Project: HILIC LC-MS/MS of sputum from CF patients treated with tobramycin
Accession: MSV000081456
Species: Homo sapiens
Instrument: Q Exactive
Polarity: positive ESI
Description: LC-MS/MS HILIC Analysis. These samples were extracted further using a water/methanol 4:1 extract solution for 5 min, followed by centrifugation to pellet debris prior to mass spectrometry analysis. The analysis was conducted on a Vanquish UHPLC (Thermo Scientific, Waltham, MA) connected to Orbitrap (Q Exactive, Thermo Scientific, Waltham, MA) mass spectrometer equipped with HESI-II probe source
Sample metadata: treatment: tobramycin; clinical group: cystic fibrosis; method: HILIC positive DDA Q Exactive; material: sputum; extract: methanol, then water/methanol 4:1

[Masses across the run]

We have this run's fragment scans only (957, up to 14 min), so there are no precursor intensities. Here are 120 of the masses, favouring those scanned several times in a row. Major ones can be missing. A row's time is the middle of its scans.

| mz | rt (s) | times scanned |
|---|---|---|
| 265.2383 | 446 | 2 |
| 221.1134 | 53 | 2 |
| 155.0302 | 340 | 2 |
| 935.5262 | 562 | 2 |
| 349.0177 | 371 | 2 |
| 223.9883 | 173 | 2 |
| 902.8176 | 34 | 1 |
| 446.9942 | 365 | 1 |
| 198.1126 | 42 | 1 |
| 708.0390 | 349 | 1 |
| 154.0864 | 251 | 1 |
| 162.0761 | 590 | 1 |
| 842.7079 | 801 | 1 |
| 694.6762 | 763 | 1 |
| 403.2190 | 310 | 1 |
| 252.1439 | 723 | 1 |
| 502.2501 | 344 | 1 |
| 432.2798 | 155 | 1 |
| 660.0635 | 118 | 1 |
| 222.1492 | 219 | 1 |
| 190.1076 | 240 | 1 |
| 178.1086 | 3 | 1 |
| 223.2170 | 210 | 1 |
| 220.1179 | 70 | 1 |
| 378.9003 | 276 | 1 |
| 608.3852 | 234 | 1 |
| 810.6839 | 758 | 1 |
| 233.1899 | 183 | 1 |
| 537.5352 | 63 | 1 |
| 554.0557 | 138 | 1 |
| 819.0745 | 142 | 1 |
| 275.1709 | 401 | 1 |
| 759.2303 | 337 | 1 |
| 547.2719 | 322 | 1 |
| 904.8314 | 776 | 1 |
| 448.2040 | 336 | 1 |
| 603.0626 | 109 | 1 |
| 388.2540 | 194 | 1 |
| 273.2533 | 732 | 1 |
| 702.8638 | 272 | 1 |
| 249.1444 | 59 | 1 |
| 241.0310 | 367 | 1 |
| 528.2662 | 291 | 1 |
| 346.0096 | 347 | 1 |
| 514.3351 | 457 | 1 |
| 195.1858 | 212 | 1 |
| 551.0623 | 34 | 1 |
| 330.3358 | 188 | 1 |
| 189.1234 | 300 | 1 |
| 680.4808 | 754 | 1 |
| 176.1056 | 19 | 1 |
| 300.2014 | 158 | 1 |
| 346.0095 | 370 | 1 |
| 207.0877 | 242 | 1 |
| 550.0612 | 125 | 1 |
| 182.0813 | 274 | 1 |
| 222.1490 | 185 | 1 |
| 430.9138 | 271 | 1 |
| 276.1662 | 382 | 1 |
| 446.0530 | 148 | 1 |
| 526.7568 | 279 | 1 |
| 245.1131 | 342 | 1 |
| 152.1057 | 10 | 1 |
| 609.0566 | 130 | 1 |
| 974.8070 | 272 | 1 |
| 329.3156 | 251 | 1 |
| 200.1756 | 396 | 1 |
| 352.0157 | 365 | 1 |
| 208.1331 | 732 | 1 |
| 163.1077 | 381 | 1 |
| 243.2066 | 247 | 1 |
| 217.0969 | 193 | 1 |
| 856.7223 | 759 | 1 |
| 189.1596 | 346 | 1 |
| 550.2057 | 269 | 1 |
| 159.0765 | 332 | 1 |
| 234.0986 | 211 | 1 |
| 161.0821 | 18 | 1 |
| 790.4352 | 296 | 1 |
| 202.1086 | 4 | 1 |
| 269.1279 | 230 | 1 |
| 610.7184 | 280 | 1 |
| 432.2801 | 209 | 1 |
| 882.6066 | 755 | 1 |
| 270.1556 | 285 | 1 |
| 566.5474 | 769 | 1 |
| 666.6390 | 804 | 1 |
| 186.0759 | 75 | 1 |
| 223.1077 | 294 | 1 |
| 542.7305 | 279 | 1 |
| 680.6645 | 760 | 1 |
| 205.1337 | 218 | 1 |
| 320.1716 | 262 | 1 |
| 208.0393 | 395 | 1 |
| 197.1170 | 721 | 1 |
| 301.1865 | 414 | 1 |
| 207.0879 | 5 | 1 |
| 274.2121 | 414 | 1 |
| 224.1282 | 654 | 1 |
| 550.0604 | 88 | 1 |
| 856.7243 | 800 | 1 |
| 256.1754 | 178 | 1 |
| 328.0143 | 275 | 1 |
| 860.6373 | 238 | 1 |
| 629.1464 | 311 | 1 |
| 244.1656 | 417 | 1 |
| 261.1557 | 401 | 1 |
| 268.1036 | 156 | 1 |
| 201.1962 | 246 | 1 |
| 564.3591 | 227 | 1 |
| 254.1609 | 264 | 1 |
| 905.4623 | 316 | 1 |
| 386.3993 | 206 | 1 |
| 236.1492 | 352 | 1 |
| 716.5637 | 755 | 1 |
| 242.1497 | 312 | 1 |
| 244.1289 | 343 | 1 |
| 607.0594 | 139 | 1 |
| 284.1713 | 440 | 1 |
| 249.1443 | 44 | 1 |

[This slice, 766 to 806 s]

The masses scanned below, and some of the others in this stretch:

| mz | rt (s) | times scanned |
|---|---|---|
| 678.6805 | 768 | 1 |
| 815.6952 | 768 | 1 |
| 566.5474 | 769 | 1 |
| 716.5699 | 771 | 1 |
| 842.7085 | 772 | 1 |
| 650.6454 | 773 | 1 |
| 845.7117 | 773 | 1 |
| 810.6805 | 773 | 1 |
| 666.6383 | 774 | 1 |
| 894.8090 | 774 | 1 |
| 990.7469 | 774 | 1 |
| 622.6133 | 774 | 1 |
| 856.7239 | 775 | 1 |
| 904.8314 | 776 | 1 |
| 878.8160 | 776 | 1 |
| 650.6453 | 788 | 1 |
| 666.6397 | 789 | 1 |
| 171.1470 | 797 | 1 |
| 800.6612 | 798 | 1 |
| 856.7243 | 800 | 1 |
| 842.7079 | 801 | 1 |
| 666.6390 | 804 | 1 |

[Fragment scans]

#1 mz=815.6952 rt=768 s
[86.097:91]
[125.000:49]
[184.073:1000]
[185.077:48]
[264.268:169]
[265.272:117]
sphingomyelin; SM 42:1;O2; C47H95N2O6P; [M+H]+.
Peaks:
  264.268: C18H34N+
  184.073: C5H15NO4P+
  125.000: C2H6O4P+
  86.097: C5H12N+

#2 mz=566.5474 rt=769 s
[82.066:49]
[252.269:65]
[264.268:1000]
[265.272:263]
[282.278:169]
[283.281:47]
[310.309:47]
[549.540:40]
Level 3: Cer 18:1;O2/18:0 | C36H71NO3 | [M+H]+. Double-bond positions are not determined.
Peaks:
  310.309: C20H40NO+
  282.278: C18H36NO+
  264.268: C18H34N+
  252.269: C17H34N+
  82.066: C5H8N+

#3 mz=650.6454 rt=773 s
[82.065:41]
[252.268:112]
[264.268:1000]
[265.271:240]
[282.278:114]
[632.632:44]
Cer 18:1;O2/24:0, C42H83NO3, [M+H]+; ceramide by its class-specific fragments. Double-bond positions are not determined.
Peaks:
  632.632: C42H82NO2+ loss of H2O
  282.278: C18H36NO+
  264.268: C18H34N+
  252.268: C17H34N+
  82.065: C5H8N+

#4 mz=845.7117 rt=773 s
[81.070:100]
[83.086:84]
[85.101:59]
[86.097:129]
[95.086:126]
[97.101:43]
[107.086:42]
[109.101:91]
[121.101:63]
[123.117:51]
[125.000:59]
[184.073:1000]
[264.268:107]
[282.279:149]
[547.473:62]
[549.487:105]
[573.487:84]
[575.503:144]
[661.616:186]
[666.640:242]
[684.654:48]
Small ions: 123.117 C9H15+, 121.101 C9H13+, 109.101 C8H13+, 95.086 C7H11+, 86.097 C5H12N+, 85.101 C6H13+, 83.086 C6H11+, 81.070 C6H9+. Formula: undetermined. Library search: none.

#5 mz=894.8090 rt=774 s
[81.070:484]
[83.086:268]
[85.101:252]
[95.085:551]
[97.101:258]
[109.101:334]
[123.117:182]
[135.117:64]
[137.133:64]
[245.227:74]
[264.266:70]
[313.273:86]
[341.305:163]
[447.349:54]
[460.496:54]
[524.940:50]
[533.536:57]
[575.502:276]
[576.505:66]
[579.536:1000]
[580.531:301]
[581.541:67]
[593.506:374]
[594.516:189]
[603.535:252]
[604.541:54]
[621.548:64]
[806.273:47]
Tentative composition C55H108NO7+. (p = 0.58).
Peaks:
  580.531: C36H70NO4+
  579.536: C37H71O4+
  341.305: C21H41O3+
  313.273: C19H37O3+
  245.227: C18H29+
  137.133: C10H17+
  135.117: C10H15+
  123.117: C9H15+
  109.101: C8H13+
  97.101: C7H13+
  95.085: C7H11+
  85.101: C6H13+
  83.086: C6H11+
  81.070: C6H9+

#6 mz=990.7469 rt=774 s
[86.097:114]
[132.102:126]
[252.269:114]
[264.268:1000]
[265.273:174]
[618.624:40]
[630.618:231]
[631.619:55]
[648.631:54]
Small ions: 132.102 C6H14NO2+, 86.097 C5H12N+. Formula: undetermined. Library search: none.

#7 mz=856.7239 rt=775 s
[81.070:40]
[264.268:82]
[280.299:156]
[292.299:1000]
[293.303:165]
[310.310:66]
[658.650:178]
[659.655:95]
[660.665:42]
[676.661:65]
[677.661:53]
A weak lead: HexCer 44:1;O3, C50H97NO9, [M+H]+. (p = 0.66).
Peaks:
  677.661: C48H85O+
  676.661: C44H86NO3+
  660.665: C44H86NO2+
  658.650: C44H84NO2+
  310.310: C20H40NO+
  292.299: C20H38N+
  280.299: C19H38N+
  264.268: C18H34N+
  81.070: C6H9+

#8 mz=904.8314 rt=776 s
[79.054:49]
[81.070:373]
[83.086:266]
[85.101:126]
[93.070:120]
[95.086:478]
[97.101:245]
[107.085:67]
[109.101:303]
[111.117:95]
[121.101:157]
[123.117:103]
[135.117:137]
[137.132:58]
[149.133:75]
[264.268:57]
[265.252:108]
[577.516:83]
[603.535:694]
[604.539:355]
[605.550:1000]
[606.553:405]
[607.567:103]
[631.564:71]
Level 3: TG 54:2 | C57H106O6 | [M+NH4]+. Only the total of carbons and double bonds is known.
Peaks:
  631.564: C41H75O4+
  607.567: C39H75O4+
  605.550: C39H73O4+
  603.535: C39H71O4+
  577.516: C37H69O4+
  265.252: C18H33O+
  264.268: C18H34N+
  149.133: C11H17+
  137.132: C10H17+
  135.117: C10H15+
  123.117: C9H15+
  121.101: C9H13+
  111.117: C8H15+
  109.101: C8H13+
  107.085: C8H11+
  97.101: C7H13+
  95.086: C7H11+
  93.070: C7H9+
  85.101: C6H13+
  83.086: C6H11+
  81.070: C6H9+
  79.054: C6H7+

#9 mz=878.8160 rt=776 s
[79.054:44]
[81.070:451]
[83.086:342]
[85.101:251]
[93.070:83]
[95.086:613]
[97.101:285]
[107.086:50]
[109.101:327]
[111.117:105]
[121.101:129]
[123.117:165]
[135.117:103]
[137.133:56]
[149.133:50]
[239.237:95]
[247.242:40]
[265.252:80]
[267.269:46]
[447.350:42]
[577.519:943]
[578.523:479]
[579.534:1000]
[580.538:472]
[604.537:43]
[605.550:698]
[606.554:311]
Lipid: TG 52:1 (C55H104O6, [M+NH4]+). Sum composition; the individual chains are not resolved.
Peaks:
  605.550: C39H73O4+
  579.534: C37H71O4+
  577.519: C37H69O4+
  267.269: C18H35O+
  265.252: C18H33O+
  247.242: C18H31+
  239.237: C16H31O+
  149.133: C11H17+
  137.133: C10H17+
  135.117: C10H15+
  123.117: C9H15+
  121.101: C9H13+
  111.117: C8H15+
  109.101: C8H13+
  107.086: C8H11+
  97.101: C7H13+
  95.086: C7H11+
  93.070: C7H9+
  85.101: C6H13+
  83.086: C6H11+
  81.070: C6H9+
  79.054: C6H7+

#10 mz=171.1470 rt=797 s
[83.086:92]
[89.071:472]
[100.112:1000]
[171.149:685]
C9H19N2O+; most likely C9H18N2O as [M+H]+. No structure assigned. (p = 0.88).
Peaks:
  171.149: C9H19N2O+ precursor
  100.112: C6H14N+ loss of C3H5NO
  89.071: C3H9N2O+ loss of C6H10
  83.086: C6H11+ loss of C3H8N2O

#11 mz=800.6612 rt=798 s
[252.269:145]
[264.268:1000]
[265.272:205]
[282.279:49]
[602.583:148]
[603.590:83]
C46H90NO9+; most likely C46H89NO9 as [M+H]+. No structure assigned. (p = 0.97).
Peaks:
  282.279: C18H36NO+
  264.268: C18H34N+
  252.269: C17H34N+

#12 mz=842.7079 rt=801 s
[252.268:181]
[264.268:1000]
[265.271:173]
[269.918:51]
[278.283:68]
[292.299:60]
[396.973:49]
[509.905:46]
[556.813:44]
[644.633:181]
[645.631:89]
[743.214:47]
Lipid HexCer 43:1;O3 (C49H95NO9, [M+H]+); chains and positions are not fixed. (p = 0.91).
Peaks:
  645.631: C47H81+
  644.633: C43H82NO2+
  292.299: C20H38N+
  278.283: C19H36N+
  264.268: C18H34N+
  252.268: C17H34N+

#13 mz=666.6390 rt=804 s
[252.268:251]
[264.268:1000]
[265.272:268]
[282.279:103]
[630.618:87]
C42H84NO4+; most likely C42H83NO4 as [M+H]+. No structure assigned. (p = 0.99). Class: Sphingolipids.
Peaks:
  630.618: C42H80NO2+ loss of 2 H2O
  282.279: C18H36NO+
  264.268: C18H34N+
  252.268: C17H34N+

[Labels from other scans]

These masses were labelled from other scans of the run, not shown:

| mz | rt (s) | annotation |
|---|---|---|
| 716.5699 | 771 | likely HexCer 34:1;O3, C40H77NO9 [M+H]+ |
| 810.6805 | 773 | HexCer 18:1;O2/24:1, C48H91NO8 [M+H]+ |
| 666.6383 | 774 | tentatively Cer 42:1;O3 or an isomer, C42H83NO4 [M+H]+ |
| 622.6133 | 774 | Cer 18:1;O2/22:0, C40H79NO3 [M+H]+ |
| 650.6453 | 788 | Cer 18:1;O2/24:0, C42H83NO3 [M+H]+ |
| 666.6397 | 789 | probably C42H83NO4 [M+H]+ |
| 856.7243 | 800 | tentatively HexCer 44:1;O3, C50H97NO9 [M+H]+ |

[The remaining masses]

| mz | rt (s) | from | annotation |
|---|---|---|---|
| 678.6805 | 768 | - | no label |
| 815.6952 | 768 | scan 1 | SM 42:1;O2, C47H95N2O6P [M+H]+ |
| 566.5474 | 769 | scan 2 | Cer 18:1;O2/18:0, C36H71NO3 [M+H]+ |
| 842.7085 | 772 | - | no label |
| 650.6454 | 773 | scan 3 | Cer 18:1;O2/24:0, C42H83NO3 [M+H]+ |
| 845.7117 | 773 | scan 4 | no label |
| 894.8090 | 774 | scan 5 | tentatively C55H108NO7+ |
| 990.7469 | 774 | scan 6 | no label |
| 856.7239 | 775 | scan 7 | tentatively HexCer 44:1;O3, C50H97NO9 [M+H]+ |
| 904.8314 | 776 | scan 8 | TG 54:2, C57H106O6 [M+NH4]+ |
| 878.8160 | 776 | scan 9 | TG 52:1, C55H104O6 [M+NH4]+ |
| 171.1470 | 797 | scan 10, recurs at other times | probably C9H18N2O [M+H]+ (perhaps background, or a peak's tail) |
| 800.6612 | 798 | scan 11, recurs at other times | probably C46H89NO9 [M+H]+ (perhaps background, or a peak's tail) |
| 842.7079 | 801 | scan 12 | HexCer 43:1;O3, C49H95NO9 [M+H]+ |
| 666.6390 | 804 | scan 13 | probably C42H83NO4 [M+H]+ |